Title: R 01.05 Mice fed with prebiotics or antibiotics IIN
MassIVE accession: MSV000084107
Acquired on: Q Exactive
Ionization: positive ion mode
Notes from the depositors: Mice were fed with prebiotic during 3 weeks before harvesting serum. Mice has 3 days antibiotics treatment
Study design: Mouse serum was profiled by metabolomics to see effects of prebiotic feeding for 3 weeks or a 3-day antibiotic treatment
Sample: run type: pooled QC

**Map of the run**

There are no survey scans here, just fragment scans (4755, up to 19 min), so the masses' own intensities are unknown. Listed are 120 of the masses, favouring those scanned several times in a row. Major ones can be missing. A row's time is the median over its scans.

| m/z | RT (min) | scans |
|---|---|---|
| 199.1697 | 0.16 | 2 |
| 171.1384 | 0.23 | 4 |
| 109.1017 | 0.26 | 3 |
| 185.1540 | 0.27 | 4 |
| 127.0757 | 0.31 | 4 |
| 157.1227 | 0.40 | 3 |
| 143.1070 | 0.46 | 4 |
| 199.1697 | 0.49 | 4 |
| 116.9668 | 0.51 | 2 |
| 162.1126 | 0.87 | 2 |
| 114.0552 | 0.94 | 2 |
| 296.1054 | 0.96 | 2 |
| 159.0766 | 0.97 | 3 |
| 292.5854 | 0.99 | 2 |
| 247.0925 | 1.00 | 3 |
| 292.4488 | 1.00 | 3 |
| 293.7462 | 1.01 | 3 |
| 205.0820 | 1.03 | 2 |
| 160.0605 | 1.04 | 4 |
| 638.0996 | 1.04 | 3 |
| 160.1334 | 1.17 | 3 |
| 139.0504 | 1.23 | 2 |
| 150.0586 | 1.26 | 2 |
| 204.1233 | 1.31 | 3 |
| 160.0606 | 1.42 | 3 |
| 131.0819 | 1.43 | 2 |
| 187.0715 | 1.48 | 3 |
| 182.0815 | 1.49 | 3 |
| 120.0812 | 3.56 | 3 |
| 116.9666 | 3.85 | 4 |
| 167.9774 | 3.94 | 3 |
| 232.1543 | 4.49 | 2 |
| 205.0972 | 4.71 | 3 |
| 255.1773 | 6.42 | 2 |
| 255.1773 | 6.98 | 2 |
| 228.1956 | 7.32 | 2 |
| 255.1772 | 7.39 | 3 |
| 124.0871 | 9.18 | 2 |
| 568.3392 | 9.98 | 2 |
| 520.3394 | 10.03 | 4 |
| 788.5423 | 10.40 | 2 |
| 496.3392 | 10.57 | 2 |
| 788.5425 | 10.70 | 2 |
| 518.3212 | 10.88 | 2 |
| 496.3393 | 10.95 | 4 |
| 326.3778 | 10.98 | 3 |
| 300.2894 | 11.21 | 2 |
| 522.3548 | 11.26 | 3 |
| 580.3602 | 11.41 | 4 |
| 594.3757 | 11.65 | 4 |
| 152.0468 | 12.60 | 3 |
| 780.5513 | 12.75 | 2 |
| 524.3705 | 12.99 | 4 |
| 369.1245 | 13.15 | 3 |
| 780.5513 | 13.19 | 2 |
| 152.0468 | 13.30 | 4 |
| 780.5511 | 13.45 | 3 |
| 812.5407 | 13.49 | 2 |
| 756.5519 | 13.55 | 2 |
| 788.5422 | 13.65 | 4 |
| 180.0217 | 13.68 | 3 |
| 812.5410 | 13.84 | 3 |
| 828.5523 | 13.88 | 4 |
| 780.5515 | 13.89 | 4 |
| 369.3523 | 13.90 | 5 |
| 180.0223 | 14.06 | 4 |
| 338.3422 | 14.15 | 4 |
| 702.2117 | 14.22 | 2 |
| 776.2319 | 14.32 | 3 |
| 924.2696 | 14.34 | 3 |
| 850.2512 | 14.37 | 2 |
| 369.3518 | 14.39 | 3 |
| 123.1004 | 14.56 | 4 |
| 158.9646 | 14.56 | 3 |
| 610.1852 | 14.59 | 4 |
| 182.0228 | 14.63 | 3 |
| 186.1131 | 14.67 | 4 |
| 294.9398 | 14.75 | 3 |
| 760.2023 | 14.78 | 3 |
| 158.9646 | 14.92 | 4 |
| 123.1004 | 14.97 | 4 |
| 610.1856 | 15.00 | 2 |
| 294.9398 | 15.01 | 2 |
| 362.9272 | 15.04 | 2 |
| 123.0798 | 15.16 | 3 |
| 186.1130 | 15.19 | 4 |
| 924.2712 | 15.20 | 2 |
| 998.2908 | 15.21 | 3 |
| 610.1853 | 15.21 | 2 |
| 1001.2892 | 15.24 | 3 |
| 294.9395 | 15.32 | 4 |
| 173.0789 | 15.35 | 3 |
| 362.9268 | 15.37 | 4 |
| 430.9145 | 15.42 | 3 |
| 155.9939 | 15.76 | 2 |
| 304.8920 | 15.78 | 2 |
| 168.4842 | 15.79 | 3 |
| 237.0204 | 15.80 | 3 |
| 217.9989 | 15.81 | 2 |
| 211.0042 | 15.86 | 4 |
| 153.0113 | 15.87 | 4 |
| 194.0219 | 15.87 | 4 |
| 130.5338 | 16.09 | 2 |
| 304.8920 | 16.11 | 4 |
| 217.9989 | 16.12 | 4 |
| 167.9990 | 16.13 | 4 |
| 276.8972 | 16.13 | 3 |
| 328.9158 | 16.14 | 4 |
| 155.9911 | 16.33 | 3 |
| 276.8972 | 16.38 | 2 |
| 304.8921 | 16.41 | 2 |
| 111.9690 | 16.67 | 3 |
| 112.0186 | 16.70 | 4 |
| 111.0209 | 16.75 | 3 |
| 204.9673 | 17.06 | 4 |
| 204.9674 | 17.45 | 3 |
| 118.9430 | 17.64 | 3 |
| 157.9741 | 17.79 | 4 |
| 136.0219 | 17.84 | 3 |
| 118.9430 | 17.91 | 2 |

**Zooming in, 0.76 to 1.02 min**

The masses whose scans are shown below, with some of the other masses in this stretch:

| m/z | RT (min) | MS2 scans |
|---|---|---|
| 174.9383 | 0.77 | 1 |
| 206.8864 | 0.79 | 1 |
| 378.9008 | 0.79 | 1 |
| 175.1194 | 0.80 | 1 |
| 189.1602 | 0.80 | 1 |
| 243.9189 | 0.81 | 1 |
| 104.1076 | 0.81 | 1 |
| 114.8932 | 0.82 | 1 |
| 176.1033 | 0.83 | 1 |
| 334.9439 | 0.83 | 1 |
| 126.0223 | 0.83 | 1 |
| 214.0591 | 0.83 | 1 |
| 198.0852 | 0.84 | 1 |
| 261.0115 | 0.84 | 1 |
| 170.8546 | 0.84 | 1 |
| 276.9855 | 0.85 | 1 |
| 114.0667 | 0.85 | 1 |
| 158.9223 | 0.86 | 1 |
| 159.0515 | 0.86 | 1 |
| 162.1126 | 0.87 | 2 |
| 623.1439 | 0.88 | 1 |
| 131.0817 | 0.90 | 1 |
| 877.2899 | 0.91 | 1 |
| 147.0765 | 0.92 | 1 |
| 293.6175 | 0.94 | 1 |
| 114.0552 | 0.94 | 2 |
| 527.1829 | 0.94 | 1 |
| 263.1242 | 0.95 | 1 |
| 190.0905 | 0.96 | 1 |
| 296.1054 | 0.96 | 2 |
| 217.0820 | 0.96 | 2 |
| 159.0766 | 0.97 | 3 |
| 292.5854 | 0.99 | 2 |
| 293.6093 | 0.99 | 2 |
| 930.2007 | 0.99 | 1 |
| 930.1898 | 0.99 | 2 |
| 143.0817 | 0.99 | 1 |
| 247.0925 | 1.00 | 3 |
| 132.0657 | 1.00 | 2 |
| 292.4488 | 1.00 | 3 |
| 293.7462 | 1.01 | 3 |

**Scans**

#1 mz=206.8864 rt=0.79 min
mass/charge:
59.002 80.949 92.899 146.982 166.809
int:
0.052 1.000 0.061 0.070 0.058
Reads as inorganic or metal-containing ion.

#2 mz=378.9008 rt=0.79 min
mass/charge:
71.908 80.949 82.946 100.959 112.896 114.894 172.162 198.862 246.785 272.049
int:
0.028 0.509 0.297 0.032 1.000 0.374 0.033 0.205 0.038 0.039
Reads as inorganic or metal-containing ion.

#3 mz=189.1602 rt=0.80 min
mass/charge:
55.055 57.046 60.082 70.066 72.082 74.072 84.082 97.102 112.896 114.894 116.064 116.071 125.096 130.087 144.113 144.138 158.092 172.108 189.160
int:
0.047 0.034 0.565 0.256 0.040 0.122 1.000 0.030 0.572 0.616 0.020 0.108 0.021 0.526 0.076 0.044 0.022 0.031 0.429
Ion formula probably C9H21N2O2+. This scan alone may not settle the call.
Annotated peaks: 189.160 C9H21N2O2+ precursor; 144.138 C8H18NO+; 130.087 C6H12NO2+; 116.071 C5H10NO2+; 84.082 C5H10N+; 70.066 C4H8N+; 60.082 C3H10N+; 55.055 C4H7+
Chance of each structure for C9H20N2O2 [M+H]+: Nepsilon,nepsilon,nepsilon-trimethyllysine, C[N+](C)(C)CCCCC(N)C(=O)[O-] 0.19; other 0.81

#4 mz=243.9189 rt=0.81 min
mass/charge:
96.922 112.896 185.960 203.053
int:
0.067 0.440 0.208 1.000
Reads as inorganic or metal-containing ion.

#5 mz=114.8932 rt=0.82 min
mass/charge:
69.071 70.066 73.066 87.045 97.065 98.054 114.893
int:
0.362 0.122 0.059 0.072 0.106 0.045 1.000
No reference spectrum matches. No formula scored well.

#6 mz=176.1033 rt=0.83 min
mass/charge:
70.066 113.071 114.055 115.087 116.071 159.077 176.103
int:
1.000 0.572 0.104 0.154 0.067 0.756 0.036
Citrulline, C6H13N3O3, [M+H]+, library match (level 2). SMILES NC(=O)NCCCC(N)C(=O)O. Class: Organic acids and derivatives > Carboxylic acids and derivatives.
Annotated peaks: 176.103 C6H14N3O3+ precursor; 159.077 C6H11N2O3+; 116.071 C5H10NO2+; 115.087 C5H11N2O+; 114.055 C5H8NO2+; 113.071 C5H9N2O+; 70.066 C4H8N+

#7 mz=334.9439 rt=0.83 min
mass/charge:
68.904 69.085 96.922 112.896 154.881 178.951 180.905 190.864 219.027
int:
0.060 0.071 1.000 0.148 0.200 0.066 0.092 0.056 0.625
Reads as inorganic or metal-containing ion.

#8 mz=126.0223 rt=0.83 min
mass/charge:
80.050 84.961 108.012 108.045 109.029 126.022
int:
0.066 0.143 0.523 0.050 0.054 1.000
Likely Taurine, NCCS(=O)(=O)O (C2H7NO3S, [M+H]+).
Annotated peaks: 126.022 C2H8NO3S+ precursor; 108.012 C2H6NO2S+
Chance of each structure for C2H7NO3S [M+H]+: Taurine, NCCS(=O)(=O)O 0.86; other 0.14

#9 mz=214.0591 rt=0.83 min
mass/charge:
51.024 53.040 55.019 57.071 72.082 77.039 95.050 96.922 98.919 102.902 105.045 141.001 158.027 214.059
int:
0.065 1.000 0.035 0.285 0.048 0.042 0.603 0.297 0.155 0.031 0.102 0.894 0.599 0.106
Appears at about the same time as scan 6, and together they fit one molecule, C6H13N3O3, as [M+H]+ there and [M+K]+ here. The ion is then C6H13KN3O3+.
Annotated peaks: 214.059 C6H13KN3O3+ precursor; 105.045 C6H5N2+; 72.082 C4H10N+; 57.071 C4H9+; 53.040 C4H5+; 51.024 C4H3+

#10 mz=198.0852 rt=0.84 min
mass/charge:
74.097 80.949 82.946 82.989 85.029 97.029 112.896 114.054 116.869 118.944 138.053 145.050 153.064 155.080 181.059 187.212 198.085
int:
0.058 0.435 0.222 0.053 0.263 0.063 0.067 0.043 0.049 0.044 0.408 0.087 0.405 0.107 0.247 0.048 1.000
Comes out with scan 6, and the two masses fit one molecule, C6H13N3O3, as [M+H]+ there and [M+Na]+ here. So this ion is probably C6H13N3NaO3+.
Annotated peaks: 198.085 C6H13N3NaO3+ precursor; 181.059 C6H10N2NaO3+; 155.080 C5H12N2NaO2+; 153.064 C5H10N2NaO2+; 138.053 C5H9NNaO2+; 114.054 C3H9NNaO2+; 97.029 C5H5O2+; 85.029 C4H5O2+; 74.097 C4H12N+

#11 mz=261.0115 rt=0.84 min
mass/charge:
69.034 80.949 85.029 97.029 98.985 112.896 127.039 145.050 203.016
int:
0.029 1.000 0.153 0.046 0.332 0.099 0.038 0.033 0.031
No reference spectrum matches. No formula scored well. Mass differences fit C6H12O6 to 80.949.

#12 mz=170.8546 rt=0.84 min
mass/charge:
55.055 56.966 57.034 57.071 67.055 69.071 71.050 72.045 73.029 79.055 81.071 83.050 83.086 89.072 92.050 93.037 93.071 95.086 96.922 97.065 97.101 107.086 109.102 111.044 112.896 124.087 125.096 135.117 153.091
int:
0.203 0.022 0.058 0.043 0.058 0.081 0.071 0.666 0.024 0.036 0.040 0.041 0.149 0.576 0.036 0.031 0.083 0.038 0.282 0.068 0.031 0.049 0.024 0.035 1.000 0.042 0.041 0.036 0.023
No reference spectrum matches. No formula scored well.

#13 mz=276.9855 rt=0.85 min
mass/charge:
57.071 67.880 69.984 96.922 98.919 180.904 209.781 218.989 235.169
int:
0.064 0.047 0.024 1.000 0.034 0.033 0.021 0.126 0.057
Reads as inorganic or metal-containing ion.

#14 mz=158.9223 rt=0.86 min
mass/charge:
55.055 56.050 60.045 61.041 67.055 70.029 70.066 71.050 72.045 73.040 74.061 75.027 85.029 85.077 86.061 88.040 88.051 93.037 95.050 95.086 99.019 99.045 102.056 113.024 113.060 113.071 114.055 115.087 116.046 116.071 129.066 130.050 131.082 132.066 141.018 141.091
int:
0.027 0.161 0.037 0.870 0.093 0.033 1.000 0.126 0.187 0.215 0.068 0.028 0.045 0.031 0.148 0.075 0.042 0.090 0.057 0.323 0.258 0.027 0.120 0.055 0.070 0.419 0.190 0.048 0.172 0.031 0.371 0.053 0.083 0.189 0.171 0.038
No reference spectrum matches. No formula scored well.

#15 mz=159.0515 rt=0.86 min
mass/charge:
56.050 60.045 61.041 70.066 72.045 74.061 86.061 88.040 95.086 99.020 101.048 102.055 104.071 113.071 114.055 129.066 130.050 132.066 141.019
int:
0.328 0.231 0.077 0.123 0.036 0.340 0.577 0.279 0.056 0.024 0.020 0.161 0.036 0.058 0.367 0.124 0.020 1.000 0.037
Ion formula probably C4H7N4O3+. Some main peaks are unassigned, so the spectrum may be mixed.

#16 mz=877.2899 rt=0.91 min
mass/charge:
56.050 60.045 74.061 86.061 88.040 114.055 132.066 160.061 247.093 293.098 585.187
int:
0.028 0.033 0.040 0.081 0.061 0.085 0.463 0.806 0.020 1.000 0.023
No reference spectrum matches. No formula scored well.

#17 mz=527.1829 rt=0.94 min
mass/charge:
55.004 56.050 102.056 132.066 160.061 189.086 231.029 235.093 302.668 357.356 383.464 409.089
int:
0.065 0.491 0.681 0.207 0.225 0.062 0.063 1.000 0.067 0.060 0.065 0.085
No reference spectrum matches. No formula scored well.

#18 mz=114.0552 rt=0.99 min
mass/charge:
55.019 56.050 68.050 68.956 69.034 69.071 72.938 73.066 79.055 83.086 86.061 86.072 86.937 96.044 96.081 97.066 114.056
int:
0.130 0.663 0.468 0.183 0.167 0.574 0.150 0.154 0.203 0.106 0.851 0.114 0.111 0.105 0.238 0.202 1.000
Ion C5H8NO2+, likely [M+H]+ of C5H7NO2; structure open. This scan alone may not settle the call.
Annotated peaks: 114.056 C5H8NO2+ precursor; 96.044 C5H6NO+; 86.061 C4H8NO+; 69.034 C4H5O+; 68.050 C4H6N+; 56.050 C3H6N+; 55.019 C3H3O+
Chance of each structure for C5H7NO2 [M+H]+: Glutarimide, O=C1CCCC(=O)N1 0.36; other 0.64

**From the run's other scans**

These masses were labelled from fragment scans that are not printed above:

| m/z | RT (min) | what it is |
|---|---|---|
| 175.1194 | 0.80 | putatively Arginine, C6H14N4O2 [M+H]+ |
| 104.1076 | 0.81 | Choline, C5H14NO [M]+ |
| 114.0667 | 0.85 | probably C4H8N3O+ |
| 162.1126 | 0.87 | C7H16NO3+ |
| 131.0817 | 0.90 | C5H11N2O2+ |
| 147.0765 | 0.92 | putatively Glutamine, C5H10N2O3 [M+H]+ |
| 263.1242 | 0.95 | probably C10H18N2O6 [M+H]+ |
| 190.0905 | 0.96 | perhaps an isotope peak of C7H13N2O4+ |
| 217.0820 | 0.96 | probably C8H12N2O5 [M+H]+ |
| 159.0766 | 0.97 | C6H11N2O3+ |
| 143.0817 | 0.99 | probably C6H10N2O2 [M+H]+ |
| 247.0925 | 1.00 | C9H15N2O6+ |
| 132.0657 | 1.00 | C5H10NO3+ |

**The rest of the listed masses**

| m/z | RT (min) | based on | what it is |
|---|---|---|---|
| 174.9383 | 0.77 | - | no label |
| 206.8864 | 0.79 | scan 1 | probably an inorganic or metal-containing ion |
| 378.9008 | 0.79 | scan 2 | probably an inorganic or metal-containing ion |
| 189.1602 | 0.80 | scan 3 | tentatively C9H21N2O2+ |
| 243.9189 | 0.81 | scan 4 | probably an inorganic or metal-containing ion |
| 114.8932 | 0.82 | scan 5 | no label |
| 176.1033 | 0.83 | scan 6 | putatively Citrulline, C6H13N3O3 [M+H]+ |
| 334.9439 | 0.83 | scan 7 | probably an inorganic or metal-containing ion |
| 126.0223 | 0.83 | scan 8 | likely Taurine, C2H7NO3S [M+H]+ |
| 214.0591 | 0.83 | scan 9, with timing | probably [M+K]+ of the molecule that gives 176.1033 (putatively Citrulline) |
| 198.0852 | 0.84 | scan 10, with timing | probably [M+Na]+ of the molecule that gives 176.1033 (putatively Citrulline) |
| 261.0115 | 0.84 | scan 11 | no label |
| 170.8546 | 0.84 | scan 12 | no label |
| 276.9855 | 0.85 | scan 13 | probably an inorganic or metal-containing ion |
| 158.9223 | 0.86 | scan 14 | no label |
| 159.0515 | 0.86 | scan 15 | tentatively C4H7N4O3+ (the spectrum may be mixed) |
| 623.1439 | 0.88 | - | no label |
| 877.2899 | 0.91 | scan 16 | no label |
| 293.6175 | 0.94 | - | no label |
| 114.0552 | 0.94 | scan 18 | probably C5H7NO2 [M+H]+ |
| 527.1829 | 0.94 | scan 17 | no label |
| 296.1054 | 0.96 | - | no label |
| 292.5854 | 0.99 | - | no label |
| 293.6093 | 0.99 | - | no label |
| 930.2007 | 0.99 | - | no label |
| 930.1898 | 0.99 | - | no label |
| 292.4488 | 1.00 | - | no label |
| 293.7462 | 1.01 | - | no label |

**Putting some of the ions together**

- At 0.83 min, 3 masses probably come from one molecule, putatively Citrulline (C6H13N3O3): 176.1033 [M+H]+, 198.0852 [M+Na]+ and 214.0591 [M+K]+.